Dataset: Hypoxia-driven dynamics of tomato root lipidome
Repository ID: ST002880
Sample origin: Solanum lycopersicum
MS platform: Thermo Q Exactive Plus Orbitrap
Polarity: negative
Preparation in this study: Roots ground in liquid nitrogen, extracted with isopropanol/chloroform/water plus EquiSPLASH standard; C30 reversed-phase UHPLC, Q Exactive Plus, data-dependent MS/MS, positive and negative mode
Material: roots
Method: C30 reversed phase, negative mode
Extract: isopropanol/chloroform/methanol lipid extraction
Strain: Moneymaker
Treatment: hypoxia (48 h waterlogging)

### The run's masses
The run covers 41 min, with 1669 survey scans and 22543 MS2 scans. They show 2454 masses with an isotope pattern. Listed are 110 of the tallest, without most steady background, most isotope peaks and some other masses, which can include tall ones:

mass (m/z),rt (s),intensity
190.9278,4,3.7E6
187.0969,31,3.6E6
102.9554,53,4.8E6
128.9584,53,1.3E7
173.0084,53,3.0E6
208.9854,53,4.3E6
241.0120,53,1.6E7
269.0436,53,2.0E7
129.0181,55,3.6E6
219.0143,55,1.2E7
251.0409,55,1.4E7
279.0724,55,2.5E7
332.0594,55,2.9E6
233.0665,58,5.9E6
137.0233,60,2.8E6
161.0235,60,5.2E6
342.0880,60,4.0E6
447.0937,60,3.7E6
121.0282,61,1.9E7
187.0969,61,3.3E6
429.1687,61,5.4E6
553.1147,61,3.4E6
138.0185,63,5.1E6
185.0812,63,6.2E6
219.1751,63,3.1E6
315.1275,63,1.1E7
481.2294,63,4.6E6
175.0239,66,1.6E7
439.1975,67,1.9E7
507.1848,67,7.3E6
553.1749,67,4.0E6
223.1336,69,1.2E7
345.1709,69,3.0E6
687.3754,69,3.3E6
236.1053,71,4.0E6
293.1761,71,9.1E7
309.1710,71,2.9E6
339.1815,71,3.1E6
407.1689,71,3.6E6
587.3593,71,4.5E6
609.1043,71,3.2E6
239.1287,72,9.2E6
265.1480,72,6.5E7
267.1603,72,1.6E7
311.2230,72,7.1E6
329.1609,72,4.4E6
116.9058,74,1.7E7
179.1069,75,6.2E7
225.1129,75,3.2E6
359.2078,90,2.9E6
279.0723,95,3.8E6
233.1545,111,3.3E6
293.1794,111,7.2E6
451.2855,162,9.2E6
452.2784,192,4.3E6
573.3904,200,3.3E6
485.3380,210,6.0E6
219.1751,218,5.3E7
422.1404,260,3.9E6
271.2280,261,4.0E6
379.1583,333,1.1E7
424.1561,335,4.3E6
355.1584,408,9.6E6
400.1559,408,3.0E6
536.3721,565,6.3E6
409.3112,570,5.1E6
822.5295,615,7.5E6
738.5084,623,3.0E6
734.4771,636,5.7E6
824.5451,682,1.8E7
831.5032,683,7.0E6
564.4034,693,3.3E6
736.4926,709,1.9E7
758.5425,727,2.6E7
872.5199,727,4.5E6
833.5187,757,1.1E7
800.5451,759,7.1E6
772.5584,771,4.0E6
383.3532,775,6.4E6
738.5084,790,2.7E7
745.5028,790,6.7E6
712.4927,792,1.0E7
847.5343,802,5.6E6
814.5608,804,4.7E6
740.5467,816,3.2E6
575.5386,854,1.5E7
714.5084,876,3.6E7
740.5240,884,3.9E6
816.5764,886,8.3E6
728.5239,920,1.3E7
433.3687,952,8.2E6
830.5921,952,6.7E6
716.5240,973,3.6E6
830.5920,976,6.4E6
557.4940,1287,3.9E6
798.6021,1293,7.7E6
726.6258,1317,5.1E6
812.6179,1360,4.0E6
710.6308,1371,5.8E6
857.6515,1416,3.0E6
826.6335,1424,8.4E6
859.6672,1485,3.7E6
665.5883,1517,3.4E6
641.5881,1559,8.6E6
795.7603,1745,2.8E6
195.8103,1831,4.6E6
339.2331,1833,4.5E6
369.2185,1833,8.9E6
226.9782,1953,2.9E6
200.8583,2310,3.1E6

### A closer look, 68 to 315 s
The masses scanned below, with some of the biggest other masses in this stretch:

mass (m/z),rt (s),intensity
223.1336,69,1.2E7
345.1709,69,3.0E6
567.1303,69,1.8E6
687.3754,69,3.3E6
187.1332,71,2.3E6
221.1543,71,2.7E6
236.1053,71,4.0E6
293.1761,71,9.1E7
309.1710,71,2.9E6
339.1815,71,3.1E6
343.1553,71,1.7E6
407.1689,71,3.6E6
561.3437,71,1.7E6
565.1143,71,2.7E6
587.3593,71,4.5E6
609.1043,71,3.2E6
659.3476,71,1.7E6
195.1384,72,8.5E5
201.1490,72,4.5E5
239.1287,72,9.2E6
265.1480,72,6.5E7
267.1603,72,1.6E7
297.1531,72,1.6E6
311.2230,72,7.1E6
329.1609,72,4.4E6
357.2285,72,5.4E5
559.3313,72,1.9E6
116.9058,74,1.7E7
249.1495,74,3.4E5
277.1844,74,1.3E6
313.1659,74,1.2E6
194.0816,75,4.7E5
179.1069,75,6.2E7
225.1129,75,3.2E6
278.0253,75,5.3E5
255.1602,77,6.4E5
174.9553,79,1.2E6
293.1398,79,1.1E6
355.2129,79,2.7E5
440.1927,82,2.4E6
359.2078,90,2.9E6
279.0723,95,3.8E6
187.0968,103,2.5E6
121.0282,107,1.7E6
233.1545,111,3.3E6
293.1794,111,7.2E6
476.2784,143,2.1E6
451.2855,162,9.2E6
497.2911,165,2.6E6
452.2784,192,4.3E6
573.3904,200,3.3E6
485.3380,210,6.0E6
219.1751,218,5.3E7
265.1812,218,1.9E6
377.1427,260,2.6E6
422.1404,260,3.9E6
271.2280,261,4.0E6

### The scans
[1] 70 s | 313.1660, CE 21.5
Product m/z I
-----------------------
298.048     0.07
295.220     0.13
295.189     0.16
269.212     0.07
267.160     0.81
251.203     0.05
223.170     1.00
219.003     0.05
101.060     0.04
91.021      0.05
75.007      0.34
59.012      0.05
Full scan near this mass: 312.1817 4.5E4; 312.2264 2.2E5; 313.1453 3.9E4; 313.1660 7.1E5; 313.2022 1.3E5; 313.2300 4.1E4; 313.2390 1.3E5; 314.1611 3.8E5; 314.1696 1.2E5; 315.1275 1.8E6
Ion formula probably C16H25O6-.
Peak assignments:
- 267.160 = C15H23O4- (CH2O2 lost)
- 223.170 = C14H23O2- (C2H2O4 lost)

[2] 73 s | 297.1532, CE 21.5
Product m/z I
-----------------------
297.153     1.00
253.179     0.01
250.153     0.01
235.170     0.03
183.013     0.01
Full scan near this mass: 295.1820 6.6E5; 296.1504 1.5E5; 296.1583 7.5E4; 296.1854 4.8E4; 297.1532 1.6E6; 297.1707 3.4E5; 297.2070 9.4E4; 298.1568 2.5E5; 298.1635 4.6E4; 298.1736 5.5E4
Ion C16H25O3S-, likely [M-H]- of C16H26O3S; structure open.
Peak assignments:
- 297.153 = precursor
- 235.170 = C15H23O2- (CH2OS lost)
- 183.013 = C8H7O3S-

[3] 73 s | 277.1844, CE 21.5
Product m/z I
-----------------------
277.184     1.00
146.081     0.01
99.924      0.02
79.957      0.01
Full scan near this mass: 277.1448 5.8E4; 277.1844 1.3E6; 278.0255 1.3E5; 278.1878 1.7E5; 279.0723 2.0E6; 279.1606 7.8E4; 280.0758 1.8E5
Ion formula probably C14H29O3S-. This scan alone may not settle the call.

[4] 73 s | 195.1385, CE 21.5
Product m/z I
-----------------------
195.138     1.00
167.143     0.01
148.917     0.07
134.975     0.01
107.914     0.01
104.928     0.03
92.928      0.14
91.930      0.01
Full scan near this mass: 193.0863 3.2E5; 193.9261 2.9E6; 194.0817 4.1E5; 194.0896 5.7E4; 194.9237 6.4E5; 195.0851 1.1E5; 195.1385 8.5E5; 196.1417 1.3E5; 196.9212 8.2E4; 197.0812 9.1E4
Likely inorganic or metal-containing ion.

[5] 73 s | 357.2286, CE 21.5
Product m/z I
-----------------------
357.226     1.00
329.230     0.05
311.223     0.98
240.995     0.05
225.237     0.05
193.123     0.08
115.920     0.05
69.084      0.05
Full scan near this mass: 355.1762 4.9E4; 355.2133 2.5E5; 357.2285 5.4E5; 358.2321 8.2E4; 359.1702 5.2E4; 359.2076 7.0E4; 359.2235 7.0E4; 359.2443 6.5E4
Ion formula C19H33O6-; adduct and structure open.
Peak assignments:
- 357.226 = precursor
- 311.223 = C18H31O4- (CH2O2 lost)
- 193.123 = C12H17O2-

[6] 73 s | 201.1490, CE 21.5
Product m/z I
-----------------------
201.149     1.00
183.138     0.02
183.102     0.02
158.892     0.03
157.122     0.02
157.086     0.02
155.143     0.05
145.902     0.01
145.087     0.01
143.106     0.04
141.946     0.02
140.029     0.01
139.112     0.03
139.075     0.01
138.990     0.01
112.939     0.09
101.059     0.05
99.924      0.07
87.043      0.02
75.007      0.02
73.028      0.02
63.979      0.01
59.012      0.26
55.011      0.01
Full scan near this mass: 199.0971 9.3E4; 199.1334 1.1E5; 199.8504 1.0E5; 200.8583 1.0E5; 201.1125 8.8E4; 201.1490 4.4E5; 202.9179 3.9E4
Ion formula probably C11H21O3-.

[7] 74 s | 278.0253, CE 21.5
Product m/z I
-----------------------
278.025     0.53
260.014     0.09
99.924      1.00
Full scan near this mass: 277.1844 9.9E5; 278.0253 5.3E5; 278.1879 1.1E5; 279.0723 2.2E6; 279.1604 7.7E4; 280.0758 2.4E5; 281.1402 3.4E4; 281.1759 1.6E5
Likely inorganic or metal-containing ion.

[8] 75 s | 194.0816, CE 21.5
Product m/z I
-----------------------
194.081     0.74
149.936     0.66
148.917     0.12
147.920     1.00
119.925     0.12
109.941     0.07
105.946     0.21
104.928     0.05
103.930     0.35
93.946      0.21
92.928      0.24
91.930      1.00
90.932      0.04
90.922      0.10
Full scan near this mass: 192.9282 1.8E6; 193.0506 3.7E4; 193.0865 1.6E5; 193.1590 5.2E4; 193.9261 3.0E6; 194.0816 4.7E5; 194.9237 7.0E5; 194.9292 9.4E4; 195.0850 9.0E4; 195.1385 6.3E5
Likely inorganic or metal-containing ion. The spectrum may be mixed.

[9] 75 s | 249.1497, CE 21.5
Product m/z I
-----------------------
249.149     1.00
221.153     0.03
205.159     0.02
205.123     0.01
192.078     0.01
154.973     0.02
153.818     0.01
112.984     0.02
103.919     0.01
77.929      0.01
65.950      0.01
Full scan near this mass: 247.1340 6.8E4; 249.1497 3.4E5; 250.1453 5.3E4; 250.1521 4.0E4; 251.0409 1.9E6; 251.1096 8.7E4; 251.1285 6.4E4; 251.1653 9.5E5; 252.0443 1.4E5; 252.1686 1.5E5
Ion formula probably C15H21O3-.

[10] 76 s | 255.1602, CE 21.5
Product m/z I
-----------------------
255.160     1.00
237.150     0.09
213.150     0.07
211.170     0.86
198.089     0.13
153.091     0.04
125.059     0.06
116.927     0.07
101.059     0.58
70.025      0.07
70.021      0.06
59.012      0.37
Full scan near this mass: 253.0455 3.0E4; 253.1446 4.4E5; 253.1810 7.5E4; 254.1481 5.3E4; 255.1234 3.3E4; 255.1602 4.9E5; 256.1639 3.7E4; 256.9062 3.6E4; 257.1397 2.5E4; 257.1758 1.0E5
Ion formula C14H23O4-; adduct and structure open.
Peak assignments:
- 255.160 = precursor
- 237.150 = C14H21O3- (H2O lost)
- 213.150 = C12H21O3- (C2H2O lost)
- 211.170 = C13H23O2- (CO2 lost)
- 198.089 = C10H14O4-•

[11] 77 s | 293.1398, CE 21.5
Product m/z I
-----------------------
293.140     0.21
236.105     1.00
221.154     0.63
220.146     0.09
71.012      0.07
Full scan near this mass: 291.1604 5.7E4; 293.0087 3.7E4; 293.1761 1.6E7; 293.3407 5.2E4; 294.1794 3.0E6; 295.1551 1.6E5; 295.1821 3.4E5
Candidate ion formulas, none certain: C16H21O5- 0.93. If right, neutral C16H22O5, [M-H]-. The spectrum may be mixed.

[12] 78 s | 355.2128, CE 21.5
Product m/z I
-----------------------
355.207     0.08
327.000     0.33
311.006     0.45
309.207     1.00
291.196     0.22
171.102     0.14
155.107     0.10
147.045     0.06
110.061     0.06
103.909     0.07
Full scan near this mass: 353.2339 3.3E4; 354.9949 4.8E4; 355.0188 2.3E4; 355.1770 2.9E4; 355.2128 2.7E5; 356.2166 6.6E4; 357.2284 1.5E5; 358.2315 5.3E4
Ion formula C19H31O6-; adduct and structure open. Class: Fatty Acyls.
Peak assignments:
- 309.207 = C18H29O4- (CH2O2 lost)
- 291.196 = C18H27O3- (CH2O2 + H2O lost)
- 171.102 = C9H15O3-
- 147.045 = C9H7O2-

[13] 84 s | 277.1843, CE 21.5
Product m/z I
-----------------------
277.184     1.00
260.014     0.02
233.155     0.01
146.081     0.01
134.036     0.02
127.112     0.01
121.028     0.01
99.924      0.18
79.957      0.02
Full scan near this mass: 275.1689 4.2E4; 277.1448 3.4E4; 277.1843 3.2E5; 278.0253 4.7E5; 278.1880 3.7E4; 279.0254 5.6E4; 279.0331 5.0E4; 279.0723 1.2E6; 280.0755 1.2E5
Ion formula probably C14H29O3S-. This scan alone may not settle the call.

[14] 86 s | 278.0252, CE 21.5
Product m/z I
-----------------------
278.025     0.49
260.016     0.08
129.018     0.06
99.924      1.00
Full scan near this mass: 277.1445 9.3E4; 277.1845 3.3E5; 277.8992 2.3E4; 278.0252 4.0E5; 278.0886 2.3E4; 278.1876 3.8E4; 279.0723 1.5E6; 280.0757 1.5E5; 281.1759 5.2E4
Likely inorganic or metal-containing ion.

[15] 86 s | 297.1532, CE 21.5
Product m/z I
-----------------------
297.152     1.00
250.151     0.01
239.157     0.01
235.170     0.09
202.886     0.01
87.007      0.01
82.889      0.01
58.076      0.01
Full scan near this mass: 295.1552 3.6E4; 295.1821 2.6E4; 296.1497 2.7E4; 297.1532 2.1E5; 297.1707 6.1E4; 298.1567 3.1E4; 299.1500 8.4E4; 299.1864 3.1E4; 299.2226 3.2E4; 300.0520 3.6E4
Candidate ion formulas, none certain: C16H25O3S- 0.20.

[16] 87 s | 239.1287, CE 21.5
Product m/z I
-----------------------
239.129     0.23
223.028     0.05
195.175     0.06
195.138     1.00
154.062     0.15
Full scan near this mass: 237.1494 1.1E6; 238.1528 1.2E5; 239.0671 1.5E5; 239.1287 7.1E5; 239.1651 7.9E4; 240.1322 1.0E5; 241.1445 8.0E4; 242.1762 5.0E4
Ion C13H19O4-, likely [M-H]- of C13H20O4; structure open. This scan alone may not settle the call.
Peak assignments:
- 239.129 = precursor
- 195.138 = C12H19O2- (CO2 lost)

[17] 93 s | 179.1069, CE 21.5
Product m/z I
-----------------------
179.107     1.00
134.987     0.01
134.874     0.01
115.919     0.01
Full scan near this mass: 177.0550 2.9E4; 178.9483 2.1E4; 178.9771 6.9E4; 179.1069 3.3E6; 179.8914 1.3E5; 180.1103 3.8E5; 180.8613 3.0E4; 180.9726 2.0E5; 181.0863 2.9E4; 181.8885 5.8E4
Likely inorganic or metal-containing ion. This scan alone may not settle the call.

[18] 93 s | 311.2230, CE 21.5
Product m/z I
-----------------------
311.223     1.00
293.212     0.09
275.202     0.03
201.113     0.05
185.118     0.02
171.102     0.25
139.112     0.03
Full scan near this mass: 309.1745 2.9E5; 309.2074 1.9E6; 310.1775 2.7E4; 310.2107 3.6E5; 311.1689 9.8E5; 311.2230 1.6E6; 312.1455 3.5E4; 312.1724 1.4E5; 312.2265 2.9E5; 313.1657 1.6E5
Ion C18H31O4-, likely [M-H]- of C18H32O4; structure open.
Possible structures for C18H32O4 [M-H]- (probability):
- CCCCCC1OC1CC1OC1CCCCCCCC(=O)O 0.18
- none of these 0.82
Peak assignments:
- 311.223 = precursor
- 293.212 = C18H29O3- (H2O lost)
- 275.202 = C18H27O2- (2 H2O lost)
- 201.113 = C10H17O4-
- 185.118 = C10H17O3-
- 171.102 = C9H15O3-

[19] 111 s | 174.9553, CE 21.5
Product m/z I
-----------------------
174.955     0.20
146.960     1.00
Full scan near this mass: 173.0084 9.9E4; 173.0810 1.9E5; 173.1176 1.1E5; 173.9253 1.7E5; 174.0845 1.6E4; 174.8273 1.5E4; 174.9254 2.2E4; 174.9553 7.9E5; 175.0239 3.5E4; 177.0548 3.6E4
Likely inorganic or metal-containing ion.

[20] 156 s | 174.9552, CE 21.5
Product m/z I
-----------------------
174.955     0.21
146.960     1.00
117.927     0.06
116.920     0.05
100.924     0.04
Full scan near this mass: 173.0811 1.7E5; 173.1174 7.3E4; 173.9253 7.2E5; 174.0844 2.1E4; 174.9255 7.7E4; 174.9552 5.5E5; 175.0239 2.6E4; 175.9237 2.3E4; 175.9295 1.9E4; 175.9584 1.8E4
Likely inorganic or metal-containing ion.

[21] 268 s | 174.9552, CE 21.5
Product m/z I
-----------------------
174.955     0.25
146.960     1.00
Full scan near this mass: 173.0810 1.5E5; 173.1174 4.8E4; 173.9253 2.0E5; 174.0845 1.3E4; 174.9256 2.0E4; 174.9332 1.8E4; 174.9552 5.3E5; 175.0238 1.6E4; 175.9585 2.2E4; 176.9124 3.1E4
Likely inorganic or metal-containing ion.

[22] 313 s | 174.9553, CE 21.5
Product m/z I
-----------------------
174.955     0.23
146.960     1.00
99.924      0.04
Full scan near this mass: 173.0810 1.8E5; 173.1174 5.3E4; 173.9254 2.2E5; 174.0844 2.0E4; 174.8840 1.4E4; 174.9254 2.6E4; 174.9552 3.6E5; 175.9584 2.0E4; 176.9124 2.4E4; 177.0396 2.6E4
Likely inorganic or metal-containing ion.

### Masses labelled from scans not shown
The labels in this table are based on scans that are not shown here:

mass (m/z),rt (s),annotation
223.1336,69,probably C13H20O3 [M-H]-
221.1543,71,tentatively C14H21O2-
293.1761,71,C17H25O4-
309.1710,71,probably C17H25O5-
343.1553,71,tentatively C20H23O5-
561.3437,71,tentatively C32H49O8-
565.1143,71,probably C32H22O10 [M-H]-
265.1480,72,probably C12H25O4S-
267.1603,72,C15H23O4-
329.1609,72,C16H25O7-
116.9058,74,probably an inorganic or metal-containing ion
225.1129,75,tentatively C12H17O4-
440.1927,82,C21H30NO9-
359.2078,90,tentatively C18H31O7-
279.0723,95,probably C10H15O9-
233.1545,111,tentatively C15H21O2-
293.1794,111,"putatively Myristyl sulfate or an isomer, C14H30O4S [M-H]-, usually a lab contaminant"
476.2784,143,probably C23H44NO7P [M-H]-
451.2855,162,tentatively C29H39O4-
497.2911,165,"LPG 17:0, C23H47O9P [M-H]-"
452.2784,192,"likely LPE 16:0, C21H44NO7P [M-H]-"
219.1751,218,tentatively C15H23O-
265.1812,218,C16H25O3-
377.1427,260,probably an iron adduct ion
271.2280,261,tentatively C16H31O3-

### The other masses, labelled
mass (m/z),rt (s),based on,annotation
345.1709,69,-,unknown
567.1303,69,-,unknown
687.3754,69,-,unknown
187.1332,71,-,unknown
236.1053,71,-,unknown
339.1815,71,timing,probably [M+HCOO]- of the molecule that gives 293.1761 (C17H26O4)
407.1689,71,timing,probably [M+CF3COO]- of the molecule that gives 293.1761 (C17H26O4)
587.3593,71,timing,probably [2M-H]- of the molecule that gives 293.1761 (C17H26O4)
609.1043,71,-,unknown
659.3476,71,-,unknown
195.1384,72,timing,probably an in-source fragment of the molecule that gives 239.1287 (C13H20O4)
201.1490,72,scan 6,tentatively C11H21O3-
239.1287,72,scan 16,probably C13H20O4 [M-H]-
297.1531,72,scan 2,probably C16H26O3S [M-H]-
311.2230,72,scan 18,probably C18H32O4 [M-H]-
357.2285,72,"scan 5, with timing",probably [M+HCOO]- of the molecule that gives 311.2230 (C18H32O4)
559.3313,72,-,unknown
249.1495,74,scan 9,tentatively C15H21O3-
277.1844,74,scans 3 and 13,tentatively C14H29O3S-
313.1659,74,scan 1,tentatively C16H25O6-
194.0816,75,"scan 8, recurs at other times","probably an inorganic or metal-containing ion (perhaps background, or a peak's tail)"
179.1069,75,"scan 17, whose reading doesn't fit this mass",unknown
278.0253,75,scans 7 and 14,probably an inorganic or metal-containing ion
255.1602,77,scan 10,C14H23O4-
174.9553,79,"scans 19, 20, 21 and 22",probably an inorganic or metal-containing ion
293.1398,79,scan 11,unknown
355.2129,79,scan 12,C19H31O6-
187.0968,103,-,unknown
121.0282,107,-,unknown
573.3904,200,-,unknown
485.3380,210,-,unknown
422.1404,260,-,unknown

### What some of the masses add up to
- At 71 s, 4 masses probably come from one molecule, C17H26O4: 293.1761 [M-H]-, 339.1815 [M+HCOO]-, 407.1689 [M+CF3COO]- and 587.3593 [2M-H]-.
- At 72 s, 2 masses probably come from one molecule, C13H20O4: 239.1287 [M-H]- and 195.1384 fragment.
- At 72 s, 2 masses probably come from one molecule, C18H32O4: 311.2230 [M-H]- and 357.2285 [M+HCOO]-.